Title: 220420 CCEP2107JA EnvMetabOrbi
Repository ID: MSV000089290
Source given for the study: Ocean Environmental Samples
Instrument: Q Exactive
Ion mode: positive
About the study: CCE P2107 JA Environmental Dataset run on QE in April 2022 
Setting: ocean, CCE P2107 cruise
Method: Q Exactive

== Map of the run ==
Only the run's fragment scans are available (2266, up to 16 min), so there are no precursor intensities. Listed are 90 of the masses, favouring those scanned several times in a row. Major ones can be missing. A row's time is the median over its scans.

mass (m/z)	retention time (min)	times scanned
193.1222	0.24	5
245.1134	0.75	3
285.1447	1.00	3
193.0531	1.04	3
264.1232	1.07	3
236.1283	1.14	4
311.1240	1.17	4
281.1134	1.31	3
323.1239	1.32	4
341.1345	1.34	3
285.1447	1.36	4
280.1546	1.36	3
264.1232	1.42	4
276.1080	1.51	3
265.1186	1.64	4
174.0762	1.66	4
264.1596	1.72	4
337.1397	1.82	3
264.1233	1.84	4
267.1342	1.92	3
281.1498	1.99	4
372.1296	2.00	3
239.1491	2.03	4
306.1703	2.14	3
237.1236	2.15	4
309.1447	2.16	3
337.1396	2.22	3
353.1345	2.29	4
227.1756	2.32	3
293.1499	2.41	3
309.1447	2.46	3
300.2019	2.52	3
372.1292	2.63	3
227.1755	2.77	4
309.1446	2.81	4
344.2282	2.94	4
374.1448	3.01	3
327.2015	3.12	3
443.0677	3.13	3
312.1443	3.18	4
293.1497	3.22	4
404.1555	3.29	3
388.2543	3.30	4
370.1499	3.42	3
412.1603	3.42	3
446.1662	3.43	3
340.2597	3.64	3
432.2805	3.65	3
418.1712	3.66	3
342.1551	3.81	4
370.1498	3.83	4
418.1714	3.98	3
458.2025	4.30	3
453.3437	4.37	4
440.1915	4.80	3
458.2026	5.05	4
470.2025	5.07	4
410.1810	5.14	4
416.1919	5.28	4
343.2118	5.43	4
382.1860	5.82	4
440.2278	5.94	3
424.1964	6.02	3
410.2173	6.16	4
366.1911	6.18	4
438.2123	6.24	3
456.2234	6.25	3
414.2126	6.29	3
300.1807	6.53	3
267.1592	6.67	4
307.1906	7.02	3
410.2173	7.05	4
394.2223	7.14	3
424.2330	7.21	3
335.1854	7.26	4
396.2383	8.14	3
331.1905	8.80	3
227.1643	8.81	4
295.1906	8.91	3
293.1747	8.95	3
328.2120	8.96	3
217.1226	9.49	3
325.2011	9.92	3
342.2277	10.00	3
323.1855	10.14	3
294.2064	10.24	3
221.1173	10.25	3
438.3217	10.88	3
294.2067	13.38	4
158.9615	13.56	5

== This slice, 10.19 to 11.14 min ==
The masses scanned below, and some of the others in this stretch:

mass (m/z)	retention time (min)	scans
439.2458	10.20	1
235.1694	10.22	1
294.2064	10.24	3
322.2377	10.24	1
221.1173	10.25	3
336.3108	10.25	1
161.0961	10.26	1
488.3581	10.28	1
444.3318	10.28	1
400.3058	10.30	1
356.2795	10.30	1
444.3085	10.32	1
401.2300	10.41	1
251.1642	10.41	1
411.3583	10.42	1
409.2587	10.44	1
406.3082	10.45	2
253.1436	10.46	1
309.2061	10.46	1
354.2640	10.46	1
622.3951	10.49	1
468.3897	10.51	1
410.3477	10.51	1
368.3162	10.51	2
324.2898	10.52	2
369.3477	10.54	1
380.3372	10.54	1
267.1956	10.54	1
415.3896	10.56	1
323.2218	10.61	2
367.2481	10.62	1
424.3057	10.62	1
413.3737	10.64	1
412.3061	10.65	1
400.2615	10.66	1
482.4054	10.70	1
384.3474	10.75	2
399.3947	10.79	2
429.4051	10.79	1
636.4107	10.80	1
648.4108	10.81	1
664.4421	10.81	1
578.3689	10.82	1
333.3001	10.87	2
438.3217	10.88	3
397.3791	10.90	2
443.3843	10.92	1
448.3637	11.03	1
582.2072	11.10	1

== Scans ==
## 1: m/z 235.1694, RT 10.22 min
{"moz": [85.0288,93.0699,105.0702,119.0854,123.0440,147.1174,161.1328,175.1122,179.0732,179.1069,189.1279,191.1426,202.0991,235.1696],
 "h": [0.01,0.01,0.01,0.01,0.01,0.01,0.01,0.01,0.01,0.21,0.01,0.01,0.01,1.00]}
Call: Ion C15H23O2+, likely [M+H]+ of C15H22O2; structure open. Estimated probability 1.00.
Annotated peaks:
- 85.0288 C4H5O2+
- 93.0699 C7H9+
- 105.0702 C8H9+
- 119.0854 C9H11+
- 123.0440 C7H7O2+
- 147.1174 C11H15+ (C4H8O2 lost)
- 161.1328 C12H17+ (C3H6O2 lost)
- 175.1122 C12H15O+ (C3H8O lost)
- 179.1069 C11H15O2+ (C4H8 lost)
- 189.1279 C13H17O+ (C2H6O lost)
- 191.1426 C13H19O+ (C2H4O lost)
- 235.1696 precursor
Ranked candidates for C15H22O2 [M+H]+:
- 3,5-Ditert-butyl-4-hydroxybenzaldehyde, CC(C)(C)c1cc(C=O)cc(C(C)(C)C)c1O 22%
- 3,5-Di-tert-butylsalicylaldehyde, CC(C)(C)c1cc(C=O)c(O)c(C(C)(C)C)c1 22%
- none of these 56%

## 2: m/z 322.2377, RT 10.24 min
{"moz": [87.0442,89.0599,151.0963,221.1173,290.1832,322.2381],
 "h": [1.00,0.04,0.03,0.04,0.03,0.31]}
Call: Ion formula C19H32NO3+; adduct and structure open. Estimated probability 0.98.
Annotated peaks:
- 87.0442 C4H7O2+
- 322.2381 precursor

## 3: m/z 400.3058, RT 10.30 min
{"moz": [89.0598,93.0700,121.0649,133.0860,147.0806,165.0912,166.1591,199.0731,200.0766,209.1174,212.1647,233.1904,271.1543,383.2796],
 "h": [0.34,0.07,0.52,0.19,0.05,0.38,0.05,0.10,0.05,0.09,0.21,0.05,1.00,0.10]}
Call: Ion formula C22H42NO5+; adduct and structure open. Estimated probability 1.00.
Annotated peaks:
- 93.0700 C7H9+
- 121.0649 C8H9O+
- 147.0806 C10H11O+
- 165.0912 C10H13O2+
- 166.1591 C11H20N+
- 209.1174 C12H17O3+
- 212.1647 C12H22NO2+
- 271.1543 C14H23O5+
- 383.2796 C22H39O5+ (NH3 lost)

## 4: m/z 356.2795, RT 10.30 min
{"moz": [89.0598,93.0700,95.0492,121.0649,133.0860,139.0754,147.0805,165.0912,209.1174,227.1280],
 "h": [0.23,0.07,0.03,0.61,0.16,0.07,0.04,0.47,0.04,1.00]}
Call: Ion formula C20H38NO4+; adduct and structure open. Estimated probability 1.00. Likely class: Benzene and substituted derivatives.
Annotated peaks:
- 93.0700 C7H9+
- 121.0649 C8H9O+
- 139.0754 C8H11O2+
- 165.0912 C10H13O2+
- 227.1280 C12H19O4+

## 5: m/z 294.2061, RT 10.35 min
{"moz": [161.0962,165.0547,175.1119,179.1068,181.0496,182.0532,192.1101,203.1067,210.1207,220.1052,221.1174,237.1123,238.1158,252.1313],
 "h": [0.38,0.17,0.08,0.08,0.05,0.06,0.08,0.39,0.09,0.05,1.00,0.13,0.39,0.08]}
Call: Ion formula probably C17H28NO3+. This scan alone may not settle the call. Estimated probability 0.77.
Annotated peaks:
- 161.0962 C11H13O+
- 165.0547 C9H9O3+
- 175.1119 C12H15O+
- 179.1068 C11H15O2+
- 221.1174 C13H17O3+ (C4H11N lost)

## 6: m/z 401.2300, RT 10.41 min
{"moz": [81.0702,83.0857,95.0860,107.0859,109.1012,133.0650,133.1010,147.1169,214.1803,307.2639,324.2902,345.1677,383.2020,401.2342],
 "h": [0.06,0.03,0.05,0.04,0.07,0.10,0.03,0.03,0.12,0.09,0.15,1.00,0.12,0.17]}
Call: Losses from the precursor: C4H8 to 345.1677. Low-mass fragments fit 109.1012 C8H13+, 95.0860 C7H11+, 81.0702 C6H9+. Formula: undetermined. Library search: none.

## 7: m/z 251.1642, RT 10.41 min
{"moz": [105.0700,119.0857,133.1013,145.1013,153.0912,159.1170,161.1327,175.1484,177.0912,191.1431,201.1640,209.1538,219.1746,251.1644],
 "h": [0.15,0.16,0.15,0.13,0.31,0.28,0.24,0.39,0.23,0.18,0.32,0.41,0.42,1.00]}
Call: Level 3: related to the [M+H-2H2O]+ ion of 5-hydroxyculmorin, CC1(C)C(O)CCC2(C)C3C(O)CC2(C)C(O)C31, with +O2 (+31.9898 Da). That gives C15H23O3+. Suggests two more oxygens. Treat the relationship as a lead only.
Annotated peaks:
- 105.0700 C8H9+
- 119.0857 C9H11+
- 133.1013 C10H13+
- 145.1013 C11H13+
- 153.0912 C9H13O2+ (C6H10O lost)
- 159.1170 C12H15+ (C3H8O3 lost)
- 161.1327 C12H17+ (C3H6O3 lost)
- 175.1484 C13H19+ (C2H4O3 lost)
- 177.0912 C11H13O2+ (C4H10O lost)
- 209.1538 C13H21O2+ (C2H2O lost)
- 251.1644 precursor

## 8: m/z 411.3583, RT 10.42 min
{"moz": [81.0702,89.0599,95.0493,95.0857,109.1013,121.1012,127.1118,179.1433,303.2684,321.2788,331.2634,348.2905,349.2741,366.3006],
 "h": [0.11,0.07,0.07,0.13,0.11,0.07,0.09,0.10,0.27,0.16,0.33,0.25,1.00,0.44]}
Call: Ion formula probably C24H47N2O3+. Another ion of the same compound would help confirm this. Estimated probability 0.57.
Annotated peaks:
- 81.0702 C6H9+
- 95.0493 C6H7O+
- 95.0857 C7H11+
- 109.1013 C8H13+
- 121.1012 C9H13+
- 127.1118 C8H15O+
- 179.1433 C12H19O+
- 303.2684 C21H35O+
- 321.2788 C21H37O2+ (C3H10N2O lost)
- 348.2905 C22H38NO2+
- 366.3006 C22H40NO3+ (C2H7N lost)

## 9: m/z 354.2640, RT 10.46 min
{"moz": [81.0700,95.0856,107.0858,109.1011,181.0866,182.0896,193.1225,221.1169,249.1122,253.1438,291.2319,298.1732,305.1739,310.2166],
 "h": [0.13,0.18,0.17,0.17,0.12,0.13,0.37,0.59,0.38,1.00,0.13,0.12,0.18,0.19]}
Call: Ion formula C20H36NO4+; adduct and structure open. Estimated probability 0.90.
Annotated peaks:
- 81.0700 C6H9+
- 95.0856 C7H11+
- 107.0858 C8H11+
- 109.1011 C8H13+
- 181.0866 C10H13O3+
- 193.1225 C12H17O2+
- 253.1438 C14H21O4+
- 291.2319 C19H31O2+ (CH5NO2 lost)

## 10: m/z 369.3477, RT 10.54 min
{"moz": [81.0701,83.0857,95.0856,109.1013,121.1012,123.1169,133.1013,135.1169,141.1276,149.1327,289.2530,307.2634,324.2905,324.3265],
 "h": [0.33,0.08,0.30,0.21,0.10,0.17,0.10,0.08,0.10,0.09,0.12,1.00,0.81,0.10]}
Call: Losses from the precursor: C2H7N to 324.2905. Low-mass fragments fit 149.1327 C11H17+, 141.1276 C9H17O+, 135.1169 C10H15+, 133.1013 C10H13+, 123.1169 C9H15+, 121.1012 C9H13+, 109.1013 C8H13+, 95.0856 C7H11+, 83.0857 C6H11+, 81.0701 C6H9+. Candidate ion formulas, none certain: C22H45N2O2+, score 0.40. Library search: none.

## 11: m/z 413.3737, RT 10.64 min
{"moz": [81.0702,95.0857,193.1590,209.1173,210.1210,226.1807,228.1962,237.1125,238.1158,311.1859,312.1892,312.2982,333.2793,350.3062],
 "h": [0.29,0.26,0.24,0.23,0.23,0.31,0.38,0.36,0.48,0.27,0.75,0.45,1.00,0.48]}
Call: Low-mass fragments fit 95.0857 C7H11+, 81.0702 C6H9+. Formula: undetermined. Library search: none.

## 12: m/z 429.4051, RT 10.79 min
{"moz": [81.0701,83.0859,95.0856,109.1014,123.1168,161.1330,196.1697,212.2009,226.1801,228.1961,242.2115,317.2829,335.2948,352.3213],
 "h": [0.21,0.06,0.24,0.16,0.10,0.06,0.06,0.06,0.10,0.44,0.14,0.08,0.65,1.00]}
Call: Candidate ion formulas, none certain: C25H53N2O3+, score 0.57. The first would be C25H52N2O3 as [M+H]+. Assuming C25H53N2O3+: fragments: 352.3213 C22H42NO2+, 242.2115 C14H28NO2+, 228.1961 C13H26NO2+, 226.1801 C13H24NO2+, 212.2009 C13H26NO+, 196.1697 C12H22NO+, 161.1330 C12H17+, 123.1168 C9H15+, 109.1014 C8H13+, 95.0856 C7H11+, 83.0859 C6H11+, 81.0701 C6H9+. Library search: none.

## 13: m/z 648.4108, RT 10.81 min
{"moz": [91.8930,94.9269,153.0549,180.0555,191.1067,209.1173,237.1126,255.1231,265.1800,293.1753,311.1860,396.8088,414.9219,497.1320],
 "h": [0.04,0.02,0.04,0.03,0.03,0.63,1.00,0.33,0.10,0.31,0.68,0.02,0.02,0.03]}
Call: Candidate ion formulas, none certain: C36H58NO9+, score 0.77. Assuming C36H58NO9+: fragments: 311.1860 C17H27O5+, 293.1753 C17H25O4+, 265.1800 C16H25O3+, 255.1231 C13H19O5+, 237.1126 C13H17O4+, 209.1173 C12H17O3+, 153.0549 C8H9O3+. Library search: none.

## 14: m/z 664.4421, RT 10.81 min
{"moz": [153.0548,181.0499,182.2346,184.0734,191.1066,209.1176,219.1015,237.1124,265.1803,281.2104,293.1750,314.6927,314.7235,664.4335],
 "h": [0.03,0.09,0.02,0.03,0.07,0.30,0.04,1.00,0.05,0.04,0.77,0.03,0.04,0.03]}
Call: Ion formula probably C35H63NNaO9+. Another ion of the same compound would help confirm this. Estimated probability 0.57.
Annotated peaks:
- 181.0499 C9H9O4+
- 191.1066 C12H15O2+
- 209.1176 C12H17O3+
- 219.1015 C13H15O3+
- 237.1124 C13H17O4+
- 265.1803 C16H25O3+
- 293.1750 C17H25O4+
- 664.4335 precursor

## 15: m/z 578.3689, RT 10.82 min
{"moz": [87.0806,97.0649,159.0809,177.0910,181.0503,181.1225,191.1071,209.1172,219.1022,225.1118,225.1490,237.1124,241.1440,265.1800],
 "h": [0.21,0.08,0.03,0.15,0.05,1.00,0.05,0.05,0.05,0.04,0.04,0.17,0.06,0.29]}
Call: Ion formula probably C32H52NO8+. Estimated probability 0.55.
Annotated peaks:
- 87.0806 C5H11O+
- 97.0649 C6H9O+
- 177.0910 C11H13O2+
- 181.0503 C9H9O4+
- 181.1225 C11H17O2+
- 191.1071 C12H15O2+
- 209.1172 C12H17O3+
- 219.1022 C13H15O3+
- 237.1124 C13H17O4+
- 241.1440 C13H21O4+
- 265.1800 C16H25O3+

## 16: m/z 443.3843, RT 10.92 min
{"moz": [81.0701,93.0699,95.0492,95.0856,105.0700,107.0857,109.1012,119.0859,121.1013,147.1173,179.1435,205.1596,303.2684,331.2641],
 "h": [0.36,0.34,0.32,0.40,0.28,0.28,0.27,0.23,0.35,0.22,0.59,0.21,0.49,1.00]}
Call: Low-mass fragments fit 147.1173 C11H15+, 121.1013 C9H13+, 119.0859 C9H11+, 109.1012 C8H13+, 107.0857 C8H11+, 105.0700 C8H9+, 95.0856 C7H11+, 95.0492 C6H7O+, 93.0699 C7H9+, 81.0701 C6H9+. Candidate ion formulas, none certain: C25H51N2O4+, score 0.38. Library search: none.

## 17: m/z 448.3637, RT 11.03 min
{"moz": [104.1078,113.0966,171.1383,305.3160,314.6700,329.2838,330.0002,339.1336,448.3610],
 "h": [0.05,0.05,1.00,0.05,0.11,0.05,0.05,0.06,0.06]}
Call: Ion formula probably C24H50NO6+. Estimated probability 0.78.
Annotated peaks:
- 113.0966 C7H13O+
- 171.1383 C10H19O2+
- 329.2838 C23H37O+
- 448.3610 precursor

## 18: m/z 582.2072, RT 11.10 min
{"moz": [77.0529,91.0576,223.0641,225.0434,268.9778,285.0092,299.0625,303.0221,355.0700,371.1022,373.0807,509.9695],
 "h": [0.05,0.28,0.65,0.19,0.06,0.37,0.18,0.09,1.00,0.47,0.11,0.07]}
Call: Likely siloxane background ion. Estimated probability 0.95.

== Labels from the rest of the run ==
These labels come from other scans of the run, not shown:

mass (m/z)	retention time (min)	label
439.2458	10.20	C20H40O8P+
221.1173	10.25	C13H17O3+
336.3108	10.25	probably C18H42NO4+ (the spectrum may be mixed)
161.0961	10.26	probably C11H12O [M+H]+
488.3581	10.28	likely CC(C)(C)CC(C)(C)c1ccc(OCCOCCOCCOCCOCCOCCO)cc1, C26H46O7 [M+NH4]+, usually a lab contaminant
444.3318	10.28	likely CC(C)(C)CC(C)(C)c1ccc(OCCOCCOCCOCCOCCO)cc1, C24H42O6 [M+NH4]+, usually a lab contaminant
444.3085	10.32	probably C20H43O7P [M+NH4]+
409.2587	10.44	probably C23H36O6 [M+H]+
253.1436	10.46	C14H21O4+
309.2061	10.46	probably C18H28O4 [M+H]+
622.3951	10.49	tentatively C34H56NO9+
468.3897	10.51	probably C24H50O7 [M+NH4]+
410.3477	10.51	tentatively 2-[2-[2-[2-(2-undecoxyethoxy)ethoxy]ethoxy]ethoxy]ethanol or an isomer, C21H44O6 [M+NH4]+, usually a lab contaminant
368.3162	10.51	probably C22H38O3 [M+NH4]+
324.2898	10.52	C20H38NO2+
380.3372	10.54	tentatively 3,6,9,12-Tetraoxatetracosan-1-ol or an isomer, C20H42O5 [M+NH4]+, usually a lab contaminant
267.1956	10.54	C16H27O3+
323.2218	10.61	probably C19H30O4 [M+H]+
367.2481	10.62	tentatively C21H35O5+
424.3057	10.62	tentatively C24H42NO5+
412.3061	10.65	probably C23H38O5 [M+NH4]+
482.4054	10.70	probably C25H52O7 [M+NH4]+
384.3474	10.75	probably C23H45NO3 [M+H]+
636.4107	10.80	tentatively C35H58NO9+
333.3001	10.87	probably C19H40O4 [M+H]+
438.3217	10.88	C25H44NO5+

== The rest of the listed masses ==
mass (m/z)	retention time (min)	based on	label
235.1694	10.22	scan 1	probably C15H22O2 [M+H]+
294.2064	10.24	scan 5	tentatively C17H28NO3+
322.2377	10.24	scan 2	C19H32NO3+
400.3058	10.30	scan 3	C22H42NO5+
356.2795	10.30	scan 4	C20H38NO4+
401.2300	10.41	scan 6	not assigned
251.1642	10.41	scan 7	C15H23O3+
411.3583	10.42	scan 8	tentatively C24H47N2O3+
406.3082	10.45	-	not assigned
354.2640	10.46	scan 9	C20H36NO4+
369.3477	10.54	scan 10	not assigned
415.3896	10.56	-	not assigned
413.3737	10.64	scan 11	not assigned
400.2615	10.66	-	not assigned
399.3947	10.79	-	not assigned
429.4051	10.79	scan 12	not assigned
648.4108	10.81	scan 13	not assigned
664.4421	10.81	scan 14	tentatively C35H63NNaO9+
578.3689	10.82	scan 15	tentatively C32H52NO8+
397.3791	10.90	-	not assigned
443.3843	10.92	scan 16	not assigned
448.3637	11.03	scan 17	tentatively C24H50NO6+
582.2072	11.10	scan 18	probably a siloxane background ion